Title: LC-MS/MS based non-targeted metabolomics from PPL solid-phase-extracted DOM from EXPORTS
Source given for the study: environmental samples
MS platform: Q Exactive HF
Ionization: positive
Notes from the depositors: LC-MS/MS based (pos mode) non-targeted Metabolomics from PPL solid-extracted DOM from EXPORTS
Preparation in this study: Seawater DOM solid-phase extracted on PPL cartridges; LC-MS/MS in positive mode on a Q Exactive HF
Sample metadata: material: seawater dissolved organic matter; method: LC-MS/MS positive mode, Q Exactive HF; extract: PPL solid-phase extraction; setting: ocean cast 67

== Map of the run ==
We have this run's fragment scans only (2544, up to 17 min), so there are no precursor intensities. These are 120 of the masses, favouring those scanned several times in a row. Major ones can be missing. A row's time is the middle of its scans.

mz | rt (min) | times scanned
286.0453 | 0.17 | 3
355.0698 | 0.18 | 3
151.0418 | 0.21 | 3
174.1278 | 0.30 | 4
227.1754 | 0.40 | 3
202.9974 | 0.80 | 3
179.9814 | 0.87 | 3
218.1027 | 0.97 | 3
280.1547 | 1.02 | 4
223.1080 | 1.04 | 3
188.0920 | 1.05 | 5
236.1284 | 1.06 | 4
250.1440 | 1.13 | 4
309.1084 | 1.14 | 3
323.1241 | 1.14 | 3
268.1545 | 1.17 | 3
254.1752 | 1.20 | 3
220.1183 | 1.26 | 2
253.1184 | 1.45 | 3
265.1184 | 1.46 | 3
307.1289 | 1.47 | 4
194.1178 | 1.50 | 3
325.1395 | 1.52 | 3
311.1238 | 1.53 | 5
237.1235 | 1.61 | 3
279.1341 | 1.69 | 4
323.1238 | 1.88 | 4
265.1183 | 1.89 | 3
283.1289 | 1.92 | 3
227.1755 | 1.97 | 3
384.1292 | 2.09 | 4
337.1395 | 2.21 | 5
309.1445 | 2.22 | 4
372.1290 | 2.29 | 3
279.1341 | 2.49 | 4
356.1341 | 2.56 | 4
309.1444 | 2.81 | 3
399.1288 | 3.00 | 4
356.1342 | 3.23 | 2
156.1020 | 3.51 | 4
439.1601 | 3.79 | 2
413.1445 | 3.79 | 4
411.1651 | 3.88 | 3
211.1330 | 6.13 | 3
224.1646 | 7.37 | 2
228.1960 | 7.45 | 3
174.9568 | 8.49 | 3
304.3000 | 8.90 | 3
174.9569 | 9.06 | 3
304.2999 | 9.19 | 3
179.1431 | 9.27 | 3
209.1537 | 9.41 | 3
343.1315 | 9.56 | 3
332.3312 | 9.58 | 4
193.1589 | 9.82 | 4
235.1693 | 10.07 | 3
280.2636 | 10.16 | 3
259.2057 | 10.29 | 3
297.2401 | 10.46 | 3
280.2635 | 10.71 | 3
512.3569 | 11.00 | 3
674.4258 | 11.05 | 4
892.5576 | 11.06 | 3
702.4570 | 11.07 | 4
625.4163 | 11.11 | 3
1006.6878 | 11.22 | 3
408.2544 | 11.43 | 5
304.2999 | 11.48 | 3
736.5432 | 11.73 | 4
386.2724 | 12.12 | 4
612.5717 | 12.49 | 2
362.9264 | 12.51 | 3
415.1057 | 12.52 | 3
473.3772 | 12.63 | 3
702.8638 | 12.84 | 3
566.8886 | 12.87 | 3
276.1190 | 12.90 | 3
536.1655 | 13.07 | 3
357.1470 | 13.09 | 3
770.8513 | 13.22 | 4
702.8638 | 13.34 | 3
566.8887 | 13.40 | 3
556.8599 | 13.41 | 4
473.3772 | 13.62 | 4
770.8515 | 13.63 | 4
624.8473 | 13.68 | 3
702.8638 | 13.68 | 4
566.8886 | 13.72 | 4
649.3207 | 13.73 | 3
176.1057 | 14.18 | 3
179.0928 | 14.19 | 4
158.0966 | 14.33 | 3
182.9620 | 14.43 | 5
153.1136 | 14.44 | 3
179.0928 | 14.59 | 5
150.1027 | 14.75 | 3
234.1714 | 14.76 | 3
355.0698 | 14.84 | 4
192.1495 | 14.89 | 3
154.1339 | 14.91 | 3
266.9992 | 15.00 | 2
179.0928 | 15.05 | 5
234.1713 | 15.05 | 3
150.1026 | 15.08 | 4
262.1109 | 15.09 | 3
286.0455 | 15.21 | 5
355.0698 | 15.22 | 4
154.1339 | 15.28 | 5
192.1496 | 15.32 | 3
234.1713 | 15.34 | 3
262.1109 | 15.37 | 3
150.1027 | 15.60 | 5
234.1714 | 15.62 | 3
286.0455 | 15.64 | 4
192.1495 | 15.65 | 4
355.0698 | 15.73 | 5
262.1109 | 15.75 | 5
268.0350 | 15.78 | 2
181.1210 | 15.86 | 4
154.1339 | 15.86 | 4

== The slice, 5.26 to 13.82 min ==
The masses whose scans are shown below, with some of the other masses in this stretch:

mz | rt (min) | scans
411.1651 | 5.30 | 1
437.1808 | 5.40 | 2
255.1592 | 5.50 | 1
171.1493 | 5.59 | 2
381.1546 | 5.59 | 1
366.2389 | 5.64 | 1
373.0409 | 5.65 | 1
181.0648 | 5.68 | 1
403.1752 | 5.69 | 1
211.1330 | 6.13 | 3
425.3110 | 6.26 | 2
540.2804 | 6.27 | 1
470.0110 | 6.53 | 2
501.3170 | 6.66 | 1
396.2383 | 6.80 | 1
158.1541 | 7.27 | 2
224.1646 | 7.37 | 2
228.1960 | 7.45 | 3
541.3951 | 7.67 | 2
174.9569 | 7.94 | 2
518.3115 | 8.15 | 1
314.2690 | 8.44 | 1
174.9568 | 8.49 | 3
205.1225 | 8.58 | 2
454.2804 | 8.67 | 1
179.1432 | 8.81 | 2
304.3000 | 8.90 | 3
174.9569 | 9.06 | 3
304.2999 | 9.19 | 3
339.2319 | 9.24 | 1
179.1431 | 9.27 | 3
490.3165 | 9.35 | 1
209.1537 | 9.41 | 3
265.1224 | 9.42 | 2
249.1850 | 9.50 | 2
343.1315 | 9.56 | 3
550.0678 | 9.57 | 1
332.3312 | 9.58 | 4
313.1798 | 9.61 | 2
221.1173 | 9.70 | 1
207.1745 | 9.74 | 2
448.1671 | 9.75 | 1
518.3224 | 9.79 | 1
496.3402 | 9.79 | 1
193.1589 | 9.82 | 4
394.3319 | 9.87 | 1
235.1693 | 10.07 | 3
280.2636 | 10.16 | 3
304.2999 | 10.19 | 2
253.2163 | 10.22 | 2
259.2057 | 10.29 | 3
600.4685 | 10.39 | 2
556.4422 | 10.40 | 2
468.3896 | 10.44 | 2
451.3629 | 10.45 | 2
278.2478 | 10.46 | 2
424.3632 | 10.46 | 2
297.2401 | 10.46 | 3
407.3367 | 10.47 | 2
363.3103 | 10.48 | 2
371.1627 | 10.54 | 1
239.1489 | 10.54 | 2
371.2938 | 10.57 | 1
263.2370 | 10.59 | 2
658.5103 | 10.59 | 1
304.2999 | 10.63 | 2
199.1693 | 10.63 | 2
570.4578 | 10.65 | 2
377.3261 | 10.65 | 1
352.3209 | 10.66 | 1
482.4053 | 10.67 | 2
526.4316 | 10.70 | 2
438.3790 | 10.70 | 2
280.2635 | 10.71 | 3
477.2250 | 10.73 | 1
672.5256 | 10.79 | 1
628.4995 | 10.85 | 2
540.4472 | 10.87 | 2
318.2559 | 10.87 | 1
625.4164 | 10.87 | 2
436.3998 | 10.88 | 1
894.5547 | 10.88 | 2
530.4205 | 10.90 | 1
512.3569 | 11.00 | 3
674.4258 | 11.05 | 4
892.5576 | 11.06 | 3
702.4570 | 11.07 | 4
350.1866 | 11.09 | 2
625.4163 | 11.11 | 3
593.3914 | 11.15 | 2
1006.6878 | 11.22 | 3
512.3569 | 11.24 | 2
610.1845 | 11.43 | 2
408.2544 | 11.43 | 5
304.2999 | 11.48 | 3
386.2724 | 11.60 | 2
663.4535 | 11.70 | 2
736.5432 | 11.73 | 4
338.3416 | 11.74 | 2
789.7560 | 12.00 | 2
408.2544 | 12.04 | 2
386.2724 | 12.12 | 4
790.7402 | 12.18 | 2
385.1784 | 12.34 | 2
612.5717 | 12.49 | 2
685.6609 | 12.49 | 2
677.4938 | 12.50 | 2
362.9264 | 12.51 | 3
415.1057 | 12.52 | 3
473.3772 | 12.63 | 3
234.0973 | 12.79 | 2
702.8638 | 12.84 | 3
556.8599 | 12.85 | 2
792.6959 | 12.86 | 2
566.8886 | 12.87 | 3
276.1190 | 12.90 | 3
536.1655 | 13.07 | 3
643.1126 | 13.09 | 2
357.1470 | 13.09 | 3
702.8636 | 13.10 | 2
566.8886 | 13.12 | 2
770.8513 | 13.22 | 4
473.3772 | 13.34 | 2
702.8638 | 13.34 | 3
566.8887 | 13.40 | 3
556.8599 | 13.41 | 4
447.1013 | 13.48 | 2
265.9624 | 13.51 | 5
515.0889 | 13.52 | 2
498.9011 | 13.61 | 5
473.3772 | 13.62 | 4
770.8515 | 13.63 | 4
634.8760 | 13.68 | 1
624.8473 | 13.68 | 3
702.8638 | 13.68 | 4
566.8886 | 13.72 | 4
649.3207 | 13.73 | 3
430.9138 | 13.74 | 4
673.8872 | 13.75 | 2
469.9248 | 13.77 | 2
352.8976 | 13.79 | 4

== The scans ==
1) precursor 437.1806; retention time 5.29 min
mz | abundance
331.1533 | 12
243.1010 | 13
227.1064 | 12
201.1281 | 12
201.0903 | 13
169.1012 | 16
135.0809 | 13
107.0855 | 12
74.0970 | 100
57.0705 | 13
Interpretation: The ion is C22H29O9+. A better scan would help confirm this.

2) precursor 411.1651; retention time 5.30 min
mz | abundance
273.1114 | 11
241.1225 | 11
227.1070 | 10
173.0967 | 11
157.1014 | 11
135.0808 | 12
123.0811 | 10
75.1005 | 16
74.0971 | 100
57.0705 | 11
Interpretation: The ion is C20H27O9+. A better scan would help confirm this. Some main peaks are unassigned, so the spectrum may be mixed.

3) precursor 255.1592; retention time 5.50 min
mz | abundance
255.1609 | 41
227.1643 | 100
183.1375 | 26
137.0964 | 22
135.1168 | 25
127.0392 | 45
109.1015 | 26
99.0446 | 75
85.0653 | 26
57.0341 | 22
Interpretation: Ion formula probably C14H23O4+. Confidence 0.89.
Peak assignments:
57.0341 C3H5O+
85.0653 C5H9O+
99.0446 C5H7O2+
109.1015 C8H13+
127.0392 C6H7O3+
135.1168 C10H15+
137.0964 C9H13O+
227.1643 C13H23O3+ (loss of CO)
255.1609 C14H23O4+ (precursor)

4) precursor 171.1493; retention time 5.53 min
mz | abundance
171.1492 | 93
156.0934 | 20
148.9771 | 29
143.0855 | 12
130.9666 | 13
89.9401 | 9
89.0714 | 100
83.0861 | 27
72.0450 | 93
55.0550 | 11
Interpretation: Tentatively 3-Cyclohexyl-1,1-dimethylurea, CN(C)C(=O)NC1CCCCC1 (C9H18N2O, [M+H]+). Confidence 0.54.
Chance of each structure for C9H18N2O [M+H]+:
3-Cyclohexyl-1,1-dimethylurea, CN(C)C(=O)NC1CCCCC1: 54%
other: 46%
Peak assignments:
55.0550 C4H7+
72.0450 C3H6NO+ (loss of C6H13N)
83.0861 C6H11+ (loss of C3H8N2O)
89.0714 C3H9N2O+ (loss of C6H10)
171.1492 C9H19N2O+ (precursor)

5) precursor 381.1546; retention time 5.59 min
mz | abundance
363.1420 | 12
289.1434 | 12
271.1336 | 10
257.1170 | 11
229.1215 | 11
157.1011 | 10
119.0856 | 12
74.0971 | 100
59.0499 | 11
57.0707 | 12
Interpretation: Likely formula C19H24O8 ([M+H]+, ion C19H25O8+). Some main peaks are unassigned, so the spectrum may be mixed.

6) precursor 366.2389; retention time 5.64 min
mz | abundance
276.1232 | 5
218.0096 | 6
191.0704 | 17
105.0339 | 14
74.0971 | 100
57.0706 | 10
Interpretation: Ion formula probably C19H32N3O4+. This ion alone may not settle the call. Confidence 0.76.
Peak assignments:
57.0706 C4H9+
74.0971 C4H12N+
105.0339 C7H5O+
191.0704 C11H11O3+

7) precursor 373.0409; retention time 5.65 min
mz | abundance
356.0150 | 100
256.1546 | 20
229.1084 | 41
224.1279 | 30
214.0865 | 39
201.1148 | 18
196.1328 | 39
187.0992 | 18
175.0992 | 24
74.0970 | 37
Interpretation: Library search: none. No formula scored well. Mass differences fit NH3 to 356.0150. By mass alone: 74.0970 C4H12N+.

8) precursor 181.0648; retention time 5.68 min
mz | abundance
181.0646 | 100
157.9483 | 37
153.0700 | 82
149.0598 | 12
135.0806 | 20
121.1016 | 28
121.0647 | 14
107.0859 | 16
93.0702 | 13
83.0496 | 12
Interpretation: Ion formula probably C13H9O+.

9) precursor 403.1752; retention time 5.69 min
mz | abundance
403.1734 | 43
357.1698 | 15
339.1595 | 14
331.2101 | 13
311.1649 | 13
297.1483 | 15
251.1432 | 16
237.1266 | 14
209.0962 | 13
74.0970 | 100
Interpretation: The ion is C22H27O7+. Confidence 0.97.
Peak assignments:
209.0962 C15H13O+
251.1432 C18H19O+
311.1649 C20H23O3+ (loss of C2H4O4)
339.1595 C21H23O4+ (loss of CH2O2 + H2O)
403.1734 C22H27O7+ (precursor)

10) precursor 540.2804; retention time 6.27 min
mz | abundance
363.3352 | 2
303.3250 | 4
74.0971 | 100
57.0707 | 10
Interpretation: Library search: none. Ranked ion formulas (unconfirmed): C27H42NO10+ 0.41. By mass alone: 74.0971 C4H12N+.

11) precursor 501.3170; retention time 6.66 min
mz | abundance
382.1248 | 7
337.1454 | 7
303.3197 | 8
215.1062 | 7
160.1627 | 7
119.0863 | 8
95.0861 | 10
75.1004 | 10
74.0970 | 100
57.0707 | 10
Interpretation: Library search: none. No formula scored well. By mass alone: 119.0863 C9H11+, 95.0861 C7H11+, 74.0970 C4H12N+.

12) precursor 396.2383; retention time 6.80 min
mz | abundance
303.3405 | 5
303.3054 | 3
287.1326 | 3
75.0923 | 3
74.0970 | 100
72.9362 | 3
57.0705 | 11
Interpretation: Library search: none. Ranked ion formulas (unconfirmed): C21H34NO6+ 0.58. If C21H34NO6+: assigned product ions: 74.0970 C4H12N+, 57.0705 C4H9+.

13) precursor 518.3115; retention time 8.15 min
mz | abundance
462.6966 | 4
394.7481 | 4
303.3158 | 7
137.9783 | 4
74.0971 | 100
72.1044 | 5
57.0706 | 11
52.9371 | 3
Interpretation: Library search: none. Ranked ion formulas (unconfirmed): C29H44NO7+ 0.19. By mass alone: 74.0971 C4H12N+.

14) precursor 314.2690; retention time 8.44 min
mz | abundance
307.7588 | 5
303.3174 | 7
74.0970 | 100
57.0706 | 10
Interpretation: Likely formula C18H35NO3 ([M+H]+, ion C18H36NO3+). Confidence 0.79.
Peak assignments:
57.0706 C4H9+
74.0970 C4H12N+

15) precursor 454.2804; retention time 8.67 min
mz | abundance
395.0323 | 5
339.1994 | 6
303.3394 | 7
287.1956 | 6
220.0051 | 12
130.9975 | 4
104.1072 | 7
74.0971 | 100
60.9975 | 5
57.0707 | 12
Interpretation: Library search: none. No formula scored well. By mass alone: 104.1072 C5H14NO+, 74.0971 C4H12N+.

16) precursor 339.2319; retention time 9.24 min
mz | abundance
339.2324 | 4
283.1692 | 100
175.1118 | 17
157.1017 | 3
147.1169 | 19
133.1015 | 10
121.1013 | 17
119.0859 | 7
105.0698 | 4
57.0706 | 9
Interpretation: The ion is C23H31O2+.

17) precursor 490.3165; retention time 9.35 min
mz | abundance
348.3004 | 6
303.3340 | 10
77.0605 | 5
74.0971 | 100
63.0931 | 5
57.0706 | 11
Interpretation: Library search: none. Ranked ion formulas (unconfirmed): C28H44NO6+ 0.28. By mass alone: 74.0971 C4H12N+.

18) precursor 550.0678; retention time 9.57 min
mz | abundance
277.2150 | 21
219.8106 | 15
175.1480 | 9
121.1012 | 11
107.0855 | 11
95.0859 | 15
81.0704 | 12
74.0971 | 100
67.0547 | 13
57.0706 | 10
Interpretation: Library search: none. No formula scored well. By mass alone: 121.1012 C9H13+, 107.0855 C8H11+, 95.0859 C7H11+, 81.0704 C6H9+, 74.0971 C4H12N+, 67.0547 C5H7+.

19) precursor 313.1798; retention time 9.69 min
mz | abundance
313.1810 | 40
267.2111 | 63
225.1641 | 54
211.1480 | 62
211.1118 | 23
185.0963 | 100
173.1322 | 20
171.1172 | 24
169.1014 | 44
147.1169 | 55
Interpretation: The ion is C20H25O3+. Confidence 0.99.
Peak assignments:
147.1169 C11H15+
169.1014 C13H13+
171.1172 C13H15+
173.1322 C13H17+
185.0963 C13H13O+
211.1118 C15H15O+
211.1480 C16H19+
225.1641 C17H21+ (loss of C3H4O3)
313.1810 C20H25O3+ (precursor)

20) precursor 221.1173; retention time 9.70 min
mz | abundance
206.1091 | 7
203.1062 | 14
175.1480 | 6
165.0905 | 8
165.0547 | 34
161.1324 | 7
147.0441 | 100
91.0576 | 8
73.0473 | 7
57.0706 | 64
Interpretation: Likely formula C13H16O3 ([M+H]+, ion C13H17O3+). Confidence 0.96. Likely class: Cinnamic acids and derivatives.
Chance of each structure for C13H16O3 [M+H]+:
3-(3-tert-butyl-4-hydroxyphenyl)prop-2-enoic acid, CC(C)(C)c1cc(C=CC(=O)O)ccc1O: 47%
3-(4-butoxyphenyl)prop-2-enoic acid, CCCCOc1ccc(C=CC(=O)O)cc1: 6%
3-(5-tert-butyl-2-hydroxyphenyl)prop-2-enoic acid, CC(C)(C)c1ccc(O)c(C=CC(=O)O)c1: 5%
3-[4-(2-methylpropoxy)phenyl]prop-2-enoic acid, CC(C)COc1ccc(C=CC(=O)O)cc1: 4%
other: 38%
Peak assignments:
57.0706 C4H9+
147.0441 C9H7O2+ (loss of C4H10O)
165.0547 C9H9O3+ (loss of C4H8)

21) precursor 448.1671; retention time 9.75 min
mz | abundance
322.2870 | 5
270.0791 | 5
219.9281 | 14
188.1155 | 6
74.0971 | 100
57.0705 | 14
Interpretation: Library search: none. Ranked ion formulas (unconfirmed): C25H23FN3O4+ 0.11. By mass alone: 74.0971 C4H12N+, 57.0705 C4H9+.

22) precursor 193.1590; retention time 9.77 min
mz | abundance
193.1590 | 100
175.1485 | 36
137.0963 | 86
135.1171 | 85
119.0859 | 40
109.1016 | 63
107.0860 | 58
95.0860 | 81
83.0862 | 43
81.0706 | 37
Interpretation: Likely formula C13H20O ([M+H]+, ion C13H21O+). Confidence 0.80.
Chance of each structure for C13H20O [M+H]+:
beta-ionone, CC(=O)C=CC1=C(C)CCCC1(C)C: 29%
2-methyl-3-(2,6,6-trimethylcyclohex-2-en-1-yl)prop-2-enal, CC(C=O)=CC1C(C)=CCCC1(C)C: 4%
3a,6-dimethyl-6a-propan-2-yl-3,4-dihydro-1H-pentalen-2-one, CC1=CCC2(C)CC(=O)CC12C(C)C: 4%
CC(C)=C1CCC2(C)CC(=O)CC12C: 3%
other: 60%
Peak assignments:
81.0706 C6H9+
83.0862 C6H11+
95.0860 C7H11+ (loss of C6H10O)
107.0860 C8H11+ (loss of C5H10O)
109.1016 C8H13+ (loss of C5H8O)
119.0859 C9H11+ (loss of C4H10O)
135.1171 C10H15+ (loss of C3H6O)
137.0963 C9H13O+ (loss of C4H8)
175.1485 C13H19+ (loss of H2O)
193.1590 C13H21O+ (precursor)

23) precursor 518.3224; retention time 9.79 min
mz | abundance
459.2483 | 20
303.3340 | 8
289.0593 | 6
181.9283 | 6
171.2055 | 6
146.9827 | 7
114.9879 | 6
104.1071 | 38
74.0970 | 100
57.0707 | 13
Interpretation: A weak lead: LPC 16:0, C24H50NO7P, [M+Na]+. Confidence 0.65.
Peak assignments:
57.0707 C4H9+
74.0970 C4H12N+
104.1071 C5H14NO+
146.9827 C2H5NaO4P+

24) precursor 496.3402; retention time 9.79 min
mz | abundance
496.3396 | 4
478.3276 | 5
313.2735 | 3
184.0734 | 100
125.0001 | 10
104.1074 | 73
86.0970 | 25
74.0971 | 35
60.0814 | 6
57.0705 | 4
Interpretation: Elutes with scan 23, and together they fit one molecule, C24H50NO7P, as [M+Na]+ there and [M+H]+ here. lysophosphatidylcholine; LPC 16:0; C24H50NO7P; [M+H]+.
Peak assignments:
57.0705 C4H9+
60.0814 C3H10N+
74.0971 C4H12N+
86.0970 C5H12N+
104.1074 C5H14NO+
125.0001 C2H6O4P+
184.0734 C5H15NO4P+
496.3396 C24H51NO7P+ (precursor)

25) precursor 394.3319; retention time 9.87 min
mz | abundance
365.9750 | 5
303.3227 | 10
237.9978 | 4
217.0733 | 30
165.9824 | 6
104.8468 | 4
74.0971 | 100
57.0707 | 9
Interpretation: The ion is C24H44NO3+. A better scan would help confirm this. Confidence 0.97.
Peak assignments:
57.0707 C4H9+
74.0971 C4H12N+

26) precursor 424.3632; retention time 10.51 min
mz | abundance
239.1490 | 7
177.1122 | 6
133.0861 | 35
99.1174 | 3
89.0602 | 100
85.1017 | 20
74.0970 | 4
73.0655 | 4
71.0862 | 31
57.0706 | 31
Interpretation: Tentatively Laureth-5, CCCCCCCCCCCCOCCOCCOCCOCCOCCO or a related isomer (C22H46O6, [M+NH4]+). Confidence 0.69.
Peak assignments:
57.0706 C4H9+
71.0862 C5H11+
73.0655 C4H9O+
85.1017 C6H13+
239.1490 C10H23O6+

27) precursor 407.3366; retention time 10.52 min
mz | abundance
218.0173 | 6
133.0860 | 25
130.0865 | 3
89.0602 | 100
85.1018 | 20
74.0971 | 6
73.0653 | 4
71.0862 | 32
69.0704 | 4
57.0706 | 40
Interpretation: Appears at about the same time as scan 26, and together they fit one molecule, C22H46O6, as [M+NH4]+ there and [M+H]+ here. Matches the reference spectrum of Laureth-5. Formula C22H46O6, ion [M+H]+, structure O(CCOCCOCCO)CCOCCOCCCCCCCCCCCC. Branching and double-bond position are not determined by this spectrum.
Peak assignments:
57.0706 C4H9+
69.0704 C5H9+
71.0862 C5H11+
73.0653 C4H9O+
85.1018 C6H13+

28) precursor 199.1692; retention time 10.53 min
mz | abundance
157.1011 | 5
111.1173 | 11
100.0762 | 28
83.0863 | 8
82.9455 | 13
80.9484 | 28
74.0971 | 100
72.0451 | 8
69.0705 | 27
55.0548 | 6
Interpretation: The ion is C12H23O2+. Some main peaks are unassigned, so the spectrum may be mixed.

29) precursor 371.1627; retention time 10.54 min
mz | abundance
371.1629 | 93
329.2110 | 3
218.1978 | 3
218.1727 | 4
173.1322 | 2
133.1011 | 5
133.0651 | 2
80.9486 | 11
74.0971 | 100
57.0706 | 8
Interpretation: Reads as siloxane background ion. A better scan would help confirm this. Confidence 0.93.

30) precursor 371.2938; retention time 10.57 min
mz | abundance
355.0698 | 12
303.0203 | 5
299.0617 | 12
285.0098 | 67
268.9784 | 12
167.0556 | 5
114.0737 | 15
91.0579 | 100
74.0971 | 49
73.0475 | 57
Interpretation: Reads as siloxane background ion. A better scan would help confirm this. Confidence 0.93.

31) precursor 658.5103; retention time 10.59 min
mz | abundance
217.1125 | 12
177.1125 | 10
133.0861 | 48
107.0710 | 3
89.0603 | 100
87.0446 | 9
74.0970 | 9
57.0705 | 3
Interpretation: Likely formula C33H68O11 ([M+NH4]+, ion C33H72NO11+). Confidence 0.76.
Chance of each structure for C33H68O11 [M+NH4]+:
C13-Alcohol-10-ethoxylate, CCCCCCCCCCCCCOCCOCCOCCOCCOCCOCCOCCOCCOCCOCCO: 23%
CCCCCCCCCCCC(C)OCCOCCOCCOCCOCCOCCOCCOCCOCCOCCO: 20%
CC(C)CCCCCCCCCCOCCOCCOCCOCCOCCOCCOCCOCCOCCOCCO: 5%
other: 52%
Peak assignments:
87.0446 C4H7O2+
89.0603 C4H9O2+
133.0861 C6H13O3+
177.1125 C8H17O4+

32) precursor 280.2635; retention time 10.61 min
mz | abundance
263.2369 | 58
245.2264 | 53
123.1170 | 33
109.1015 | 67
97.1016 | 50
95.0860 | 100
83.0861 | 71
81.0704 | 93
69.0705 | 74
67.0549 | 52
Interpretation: A weak lead: FA 18:2 amide, C18H33NO, [M+H]+. Confidence 0.66.
Peak assignments:
67.0549 C5H7+
69.0705 C5H9+
81.0704 C6H9+
83.0861 C6H11+
95.0860 C7H11+
97.1016 C7H13+
109.1015 C8H13+
123.1170 C9H15+
245.2264 C18H29+ (loss of H2O + NH3)
263.2369 C18H31O+ (loss of NH3)

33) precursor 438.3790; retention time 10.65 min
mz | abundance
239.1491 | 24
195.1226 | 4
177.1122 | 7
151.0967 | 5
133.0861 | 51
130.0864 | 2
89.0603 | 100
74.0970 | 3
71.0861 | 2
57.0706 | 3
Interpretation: Likely formula C23H48O6 ([M+NH4]+, ion C23H52NO6+). Confidence 0.89. Likely class: Organooxygen compounds.
Chance of each structure for C23H48O6 [M+NH4]+:
2-[2-[2-[2-(2-tridecoxyethoxy)ethoxy]ethoxy]ethoxy]ethanol, CCCCCCCCCCCCCOCCOCCOCCOCCOCCO: 20%
CCCCCCCCCCCC(C)OCCOCCOCCOCCOCCO (in silico): 11%
other: 69%
Peak assignments:
151.0967 C6H15O4+
239.1491 C10H23O6+

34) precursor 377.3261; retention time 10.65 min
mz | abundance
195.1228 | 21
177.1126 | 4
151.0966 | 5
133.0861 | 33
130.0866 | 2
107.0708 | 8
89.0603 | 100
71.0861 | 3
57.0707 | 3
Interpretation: Tentatively 2-[2-[2-(2-tridecoxyethoxy)ethoxy]ethoxy]ethanol, CCCCCCCCCCCCCOCCOCCOCCOCCO or a related isomer (C21H44O5, [M+H]+). Confidence 0.58. Likely class: Organooxygen compounds.
Peak assignments:
107.0708 C4H11O3+
151.0966 C6H15O4+
195.1228 C8H19O5+

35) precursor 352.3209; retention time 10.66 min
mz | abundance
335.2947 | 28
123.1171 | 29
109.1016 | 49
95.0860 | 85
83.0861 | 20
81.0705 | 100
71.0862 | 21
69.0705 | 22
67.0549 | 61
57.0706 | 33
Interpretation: A weak lead: FA 22:3, C22H38O2, [M+NH4]+. Confidence 0.51.
Peak assignments:
57.0706 C4H9+
67.0549 C5H7+
69.0705 C5H9+
71.0862 C5H11+
81.0705 C6H9+
83.0861 C6H11+
95.0860 C7H11+
109.1016 C8H13+
123.1171 C9H15+
335.2947 C22H39O2+ (loss of NH3)

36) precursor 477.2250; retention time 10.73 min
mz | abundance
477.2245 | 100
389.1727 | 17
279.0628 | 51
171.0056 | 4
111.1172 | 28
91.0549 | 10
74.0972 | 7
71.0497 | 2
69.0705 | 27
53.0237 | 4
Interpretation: Tentatively CC(C)C(=O)OCC(C)(C)C(OC(=O)c1ccccc1C(=O)OCc1ccccc1)C(C)C or a related isomer (C27H34O6, [M+Na]+). Confidence 0.52. Likely class: Benzene and substituted derivatives.
Peak assignments:
69.0705 C5H9+
71.0497 C4H7O+
91.0549 C7H7+
111.1172 C8H15+
279.0628 C15H12NaO4+
389.1727 C23H26NaO4+ (loss of C4H8O2)
477.2245 C27H34NaO6+ (precursor)

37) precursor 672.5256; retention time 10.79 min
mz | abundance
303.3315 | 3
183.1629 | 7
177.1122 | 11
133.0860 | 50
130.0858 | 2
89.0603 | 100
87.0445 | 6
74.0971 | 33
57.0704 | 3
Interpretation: Ion formula probably C34H74NO11+. Confidence 0.87. Likely class: Organooxygen compounds.
Peak assignments:
87.0445 C4H7O2+
89.0603 C4H9O2+
133.0860 C6H13O3+
177.1122 C8H17O4+

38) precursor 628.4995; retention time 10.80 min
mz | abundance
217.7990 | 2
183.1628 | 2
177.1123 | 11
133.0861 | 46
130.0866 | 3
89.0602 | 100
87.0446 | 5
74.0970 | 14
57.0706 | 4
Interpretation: Tentatively CCCCCCCCCCCCCCOCCOCCOCCOCCOCCOCCOCCOCCOCCO or a related isomer (C32H66O10, [M+NH4]+). Confidence 0.65. Likely class: Organooxygen compounds.
Peak assignments:
87.0446 C4H7O2+
89.0602 C4H9O2+
133.0861 C6H13O3+
177.1123 C8H17O4+

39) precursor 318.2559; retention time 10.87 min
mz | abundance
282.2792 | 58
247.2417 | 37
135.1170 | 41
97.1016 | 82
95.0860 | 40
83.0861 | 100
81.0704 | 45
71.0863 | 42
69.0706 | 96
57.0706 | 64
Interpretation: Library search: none. No formula scored well. Mass differences fit HCl to 282.2792. By mass alone: 135.1170 C10H15+, 97.1016 C7H13+, 95.0860 C7H11+, 83.0861 C6H11+, 81.0704 C6H9+, 71.0863 C5H11+, 69.0706 C5H9+.

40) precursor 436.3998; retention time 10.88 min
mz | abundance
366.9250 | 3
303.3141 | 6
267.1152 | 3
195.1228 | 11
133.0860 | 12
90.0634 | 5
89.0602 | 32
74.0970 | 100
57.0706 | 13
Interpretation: Ion formula probably C24H54NO5+. Confidence 0.87. Likely class: Organooxygen compounds.
Peak assignments:
57.0706 C4H9+
195.1228 C8H19O5+

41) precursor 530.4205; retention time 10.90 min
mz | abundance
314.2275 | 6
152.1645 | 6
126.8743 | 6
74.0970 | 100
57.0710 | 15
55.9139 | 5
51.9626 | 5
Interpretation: Ion formula probably C33H56NO4+. Confidence 0.68.
Peak assignments:
57.0710 C4H9+
74.0970 C4H12N+

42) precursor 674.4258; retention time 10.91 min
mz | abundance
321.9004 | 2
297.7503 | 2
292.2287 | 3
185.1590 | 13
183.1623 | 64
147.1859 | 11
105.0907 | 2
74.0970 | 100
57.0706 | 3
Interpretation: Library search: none. Ranked ion formulas (unconfirmed): C38H60NO9+ 0.42. By mass alone: 74.0970 C4H12N+.

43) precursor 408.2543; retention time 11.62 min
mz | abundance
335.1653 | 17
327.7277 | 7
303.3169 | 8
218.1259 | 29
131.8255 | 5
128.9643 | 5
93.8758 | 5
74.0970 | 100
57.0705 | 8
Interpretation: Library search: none. Ranked ion formulas (unconfirmed): C26H34NO3+ 0.20. By mass alone: 74.0970 C4H12N+, 57.0705 C4H9+.

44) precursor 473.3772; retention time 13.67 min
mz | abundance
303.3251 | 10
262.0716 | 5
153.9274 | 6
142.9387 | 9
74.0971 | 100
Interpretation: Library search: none. Ranked ion formulas (unconfirmed): C26H53N2O3S+ 0.13. By mass alone: 74.0971 C4H12N+.

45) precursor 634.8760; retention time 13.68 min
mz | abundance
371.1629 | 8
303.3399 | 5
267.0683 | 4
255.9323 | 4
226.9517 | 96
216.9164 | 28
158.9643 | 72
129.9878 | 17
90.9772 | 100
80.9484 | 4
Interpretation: Reads as salt cluster ion. Confidence 0.80.

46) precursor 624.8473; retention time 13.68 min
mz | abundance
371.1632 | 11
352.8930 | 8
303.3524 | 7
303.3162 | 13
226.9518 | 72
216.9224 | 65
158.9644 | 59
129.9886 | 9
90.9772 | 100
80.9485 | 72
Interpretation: Reads as inorganic or metal-containing ion. Confidence 0.80.

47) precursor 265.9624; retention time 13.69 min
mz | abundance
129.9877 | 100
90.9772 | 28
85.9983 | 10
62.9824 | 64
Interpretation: Reads as inorganic or metal-containing ion. Confidence 0.80.

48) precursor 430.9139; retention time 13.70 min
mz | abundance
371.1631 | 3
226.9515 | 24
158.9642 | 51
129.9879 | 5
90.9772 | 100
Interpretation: Reads as salt cluster ion. Confidence 0.84.

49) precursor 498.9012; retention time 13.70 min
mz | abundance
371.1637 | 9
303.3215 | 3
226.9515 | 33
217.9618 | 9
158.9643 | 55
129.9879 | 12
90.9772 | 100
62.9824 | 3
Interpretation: Reads as salt cluster ion. Confidence 0.96.

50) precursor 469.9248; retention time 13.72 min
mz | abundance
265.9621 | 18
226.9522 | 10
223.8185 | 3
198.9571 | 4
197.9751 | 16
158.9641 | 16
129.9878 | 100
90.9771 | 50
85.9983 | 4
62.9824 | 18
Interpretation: Reads as inorganic or metal-containing ion. Confidence 0.80.

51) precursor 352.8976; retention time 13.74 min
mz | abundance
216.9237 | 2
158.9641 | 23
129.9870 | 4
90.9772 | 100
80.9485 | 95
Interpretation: Reads as inorganic or metal-containing ion. Confidence 0.80.

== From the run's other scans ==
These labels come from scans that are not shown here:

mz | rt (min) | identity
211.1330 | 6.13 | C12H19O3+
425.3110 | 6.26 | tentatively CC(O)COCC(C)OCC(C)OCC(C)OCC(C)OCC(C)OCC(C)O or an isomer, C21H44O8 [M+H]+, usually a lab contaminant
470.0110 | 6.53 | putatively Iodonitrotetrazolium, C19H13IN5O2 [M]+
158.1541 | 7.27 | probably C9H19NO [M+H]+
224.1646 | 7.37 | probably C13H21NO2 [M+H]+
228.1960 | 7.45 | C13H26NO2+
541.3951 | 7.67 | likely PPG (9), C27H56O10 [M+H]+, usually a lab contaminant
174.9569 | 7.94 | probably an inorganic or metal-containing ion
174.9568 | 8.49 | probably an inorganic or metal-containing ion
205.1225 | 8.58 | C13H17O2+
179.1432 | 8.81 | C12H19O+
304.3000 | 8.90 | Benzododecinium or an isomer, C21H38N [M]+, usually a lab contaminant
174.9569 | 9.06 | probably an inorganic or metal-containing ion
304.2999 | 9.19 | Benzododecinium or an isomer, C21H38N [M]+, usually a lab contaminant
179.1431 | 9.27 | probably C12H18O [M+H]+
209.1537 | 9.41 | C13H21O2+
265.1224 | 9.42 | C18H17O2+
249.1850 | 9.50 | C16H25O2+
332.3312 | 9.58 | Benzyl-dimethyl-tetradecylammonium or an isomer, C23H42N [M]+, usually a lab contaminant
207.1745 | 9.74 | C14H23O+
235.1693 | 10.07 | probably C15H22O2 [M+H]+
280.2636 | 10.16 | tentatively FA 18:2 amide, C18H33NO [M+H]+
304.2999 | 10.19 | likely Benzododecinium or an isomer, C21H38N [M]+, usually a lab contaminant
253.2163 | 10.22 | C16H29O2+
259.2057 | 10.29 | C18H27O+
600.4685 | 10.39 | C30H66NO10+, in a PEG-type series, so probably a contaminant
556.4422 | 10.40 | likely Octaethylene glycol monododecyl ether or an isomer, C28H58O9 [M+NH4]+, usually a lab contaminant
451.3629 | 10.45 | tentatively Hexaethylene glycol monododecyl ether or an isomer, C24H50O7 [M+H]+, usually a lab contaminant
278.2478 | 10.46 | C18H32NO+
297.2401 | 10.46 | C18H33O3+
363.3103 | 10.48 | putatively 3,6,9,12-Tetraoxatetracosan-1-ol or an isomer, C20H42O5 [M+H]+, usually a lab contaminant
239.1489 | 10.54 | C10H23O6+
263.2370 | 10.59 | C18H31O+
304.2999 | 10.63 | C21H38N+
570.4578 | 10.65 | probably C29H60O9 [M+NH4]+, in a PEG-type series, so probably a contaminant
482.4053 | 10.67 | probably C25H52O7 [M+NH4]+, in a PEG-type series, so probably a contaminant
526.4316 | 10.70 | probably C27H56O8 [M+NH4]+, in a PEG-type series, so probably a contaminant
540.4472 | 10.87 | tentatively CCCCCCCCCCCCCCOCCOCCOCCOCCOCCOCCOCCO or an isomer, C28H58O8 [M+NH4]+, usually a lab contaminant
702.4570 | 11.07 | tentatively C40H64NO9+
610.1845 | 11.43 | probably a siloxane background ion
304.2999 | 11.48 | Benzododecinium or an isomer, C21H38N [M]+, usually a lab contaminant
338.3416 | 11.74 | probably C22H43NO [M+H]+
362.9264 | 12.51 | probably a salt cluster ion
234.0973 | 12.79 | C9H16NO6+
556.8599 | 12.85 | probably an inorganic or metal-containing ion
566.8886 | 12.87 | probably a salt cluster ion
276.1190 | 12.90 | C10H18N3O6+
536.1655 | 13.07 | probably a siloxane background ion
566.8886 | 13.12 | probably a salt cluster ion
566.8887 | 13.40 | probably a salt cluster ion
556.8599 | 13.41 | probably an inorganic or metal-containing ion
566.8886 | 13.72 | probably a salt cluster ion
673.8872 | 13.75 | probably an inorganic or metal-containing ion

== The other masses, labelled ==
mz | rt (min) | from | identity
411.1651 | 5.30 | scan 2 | probably C20H27O9+ (the spectrum may be mixed)
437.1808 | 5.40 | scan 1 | probably C22H29O9+
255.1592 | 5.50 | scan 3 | tentatively C14H23O4+
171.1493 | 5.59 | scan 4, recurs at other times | tentatively 3-Cyclohexyl-1,1-dimethylurea, C9H18N2O [M+H]+ (perhaps background, or a peak's tail)
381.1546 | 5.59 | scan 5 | probably C19H24O8 [M+H]+ (the spectrum may be mixed)
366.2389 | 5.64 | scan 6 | tentatively C19H32N3O4+
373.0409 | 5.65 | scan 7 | unlabelled
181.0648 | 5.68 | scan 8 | tentatively C13H9O+
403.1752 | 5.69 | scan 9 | C22H27O7+
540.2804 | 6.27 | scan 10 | unlabelled
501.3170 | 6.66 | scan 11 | unlabelled
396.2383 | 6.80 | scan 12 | unlabelled
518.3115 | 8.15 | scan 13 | unlabelled
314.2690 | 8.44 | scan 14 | probably C18H35NO3 [M+H]+
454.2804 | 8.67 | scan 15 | unlabelled
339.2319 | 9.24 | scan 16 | probably C23H31O2+
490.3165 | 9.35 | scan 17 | unlabelled
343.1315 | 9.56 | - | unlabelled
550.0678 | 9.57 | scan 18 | unlabelled
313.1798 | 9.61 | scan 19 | C20H25O3+
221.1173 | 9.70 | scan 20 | probably C13H16O3 [M+H]+
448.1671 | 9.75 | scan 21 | unlabelled
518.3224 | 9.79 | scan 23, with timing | probably [M+Na]+ of the molecule that gives 496.3402 (LPC 16:0)
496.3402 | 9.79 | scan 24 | LPC 16:0, C24H50NO7P [M+H]+
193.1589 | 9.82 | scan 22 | probably C13H20O [M+H]+
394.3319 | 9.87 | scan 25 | probably C24H44NO3+
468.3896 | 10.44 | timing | probably [M+NH4]+ of the molecule that gives 451.3629 (tentatively Hexaethylene glycol monododecyl ether or an isomer), usually a lab contaminant
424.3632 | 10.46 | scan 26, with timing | probably [M+NH4]+ of the molecule that gives 407.3367 (putatively Laureth-5 or an isomer), usually a lab contaminant
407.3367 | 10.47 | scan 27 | putatively Laureth-5 or an isomer, C22H46O6 [M+H]+, usually a lab contaminant
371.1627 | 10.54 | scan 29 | probably a siloxane background ion
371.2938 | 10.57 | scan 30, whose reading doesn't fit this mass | unlabelled
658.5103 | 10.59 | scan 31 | probably C33H68O11 [M+NH4]+
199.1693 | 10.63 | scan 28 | probably C12H23O2+ (the spectrum may be mixed)
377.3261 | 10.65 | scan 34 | tentatively 2-[2-[2-(2-tridecoxyethoxy)ethoxy]ethoxy]ethanol or an isomer, C21H44O5 [M+H]+, usually a lab contaminant
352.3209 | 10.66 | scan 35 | tentatively FA 22:3, C22H38O2 [M+NH4]+
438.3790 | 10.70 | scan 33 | probably C23H48O6 [M+NH4]+, in a PEG-type series, so probably a contaminant
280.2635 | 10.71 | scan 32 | tentatively FA 18:2 amide, C18H33NO [M+H]+
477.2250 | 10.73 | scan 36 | tentatively CC(C)C(=O)OCC(C)(C)C(OC(=O)c1ccccc1C(=O)OCc1ccccc1)C(C)C or an isomer, C27H34O6 [M+Na]+, usually a lab contaminant
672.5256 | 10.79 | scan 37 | tentatively C34H74NO11+, in a PEG-type series, so probably a contaminant
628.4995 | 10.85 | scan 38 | tentatively CCCCCCCCCCCCCCOCCOCCOCCOCCOCCOCCOCCOCCOCCO or an isomer, C32H66O10 [M+NH4]+, usually a lab contaminant
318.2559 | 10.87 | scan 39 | unlabelled
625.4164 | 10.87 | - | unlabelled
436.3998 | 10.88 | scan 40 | tentatively C24H54NO5+
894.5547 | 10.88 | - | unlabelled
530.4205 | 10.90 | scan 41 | tentatively C33H56NO4+
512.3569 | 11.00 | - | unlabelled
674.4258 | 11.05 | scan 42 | unlabelled
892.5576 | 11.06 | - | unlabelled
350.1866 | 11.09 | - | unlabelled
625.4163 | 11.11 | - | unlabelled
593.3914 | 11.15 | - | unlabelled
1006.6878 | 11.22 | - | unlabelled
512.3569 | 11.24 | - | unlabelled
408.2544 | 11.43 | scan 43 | unlabelled
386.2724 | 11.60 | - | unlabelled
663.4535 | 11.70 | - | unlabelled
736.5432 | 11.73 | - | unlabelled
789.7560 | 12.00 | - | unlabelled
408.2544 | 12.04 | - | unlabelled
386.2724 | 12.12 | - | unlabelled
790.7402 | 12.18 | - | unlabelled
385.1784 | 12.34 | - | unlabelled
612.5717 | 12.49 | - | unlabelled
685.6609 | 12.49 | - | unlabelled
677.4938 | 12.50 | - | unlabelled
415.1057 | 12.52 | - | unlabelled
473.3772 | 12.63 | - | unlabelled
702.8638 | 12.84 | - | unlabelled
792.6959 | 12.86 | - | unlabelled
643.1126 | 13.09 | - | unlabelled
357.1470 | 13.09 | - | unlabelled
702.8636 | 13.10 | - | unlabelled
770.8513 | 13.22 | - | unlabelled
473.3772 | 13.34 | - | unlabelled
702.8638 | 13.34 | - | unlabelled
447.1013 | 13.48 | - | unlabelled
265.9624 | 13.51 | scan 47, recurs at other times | probably an inorganic or metal-containing ion (perhaps background, or a peak's tail)
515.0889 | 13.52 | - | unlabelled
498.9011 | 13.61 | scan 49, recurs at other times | probably a salt cluster ion (perhaps background, or a peak's tail)
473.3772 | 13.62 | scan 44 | unlabelled
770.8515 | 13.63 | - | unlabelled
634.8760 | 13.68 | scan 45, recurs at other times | probably a salt cluster ion (perhaps background, or a peak's tail)
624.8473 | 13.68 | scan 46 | probably an inorganic or metal-containing ion
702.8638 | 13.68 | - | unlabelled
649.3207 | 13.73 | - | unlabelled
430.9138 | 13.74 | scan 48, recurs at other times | probably a salt cluster ion (perhaps background, or a peak's tail)
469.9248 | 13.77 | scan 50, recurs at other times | probably an inorganic or metal-containing ion (perhaps background, or a peak's tail)
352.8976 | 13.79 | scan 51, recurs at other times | probably an inorganic or metal-containing ion (perhaps background, or a peak's tail)

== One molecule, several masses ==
- At 9.79 min, 2 masses probably come from one molecule, LPC 16:0 (C24H50NO7P): 496.3402 [M+H]+ and 518.3224 [M+Na]+.
- At 10.45 min, 2 masses probably come from one molecule, tentatively Hexaethylene glycol monododecyl ether or an isomer (C24H50O7), usually a lab contaminant: 451.3629 [M+H]+ and 468.3896 [M+NH4]+.
- At 10.47 min, 2 masses probably come from one molecule, putatively Laureth-5 or an isomer (C22H46O6), usually a lab contaminant: 407.3367 [M+H]+ and 424.3632 [M+NH4]+.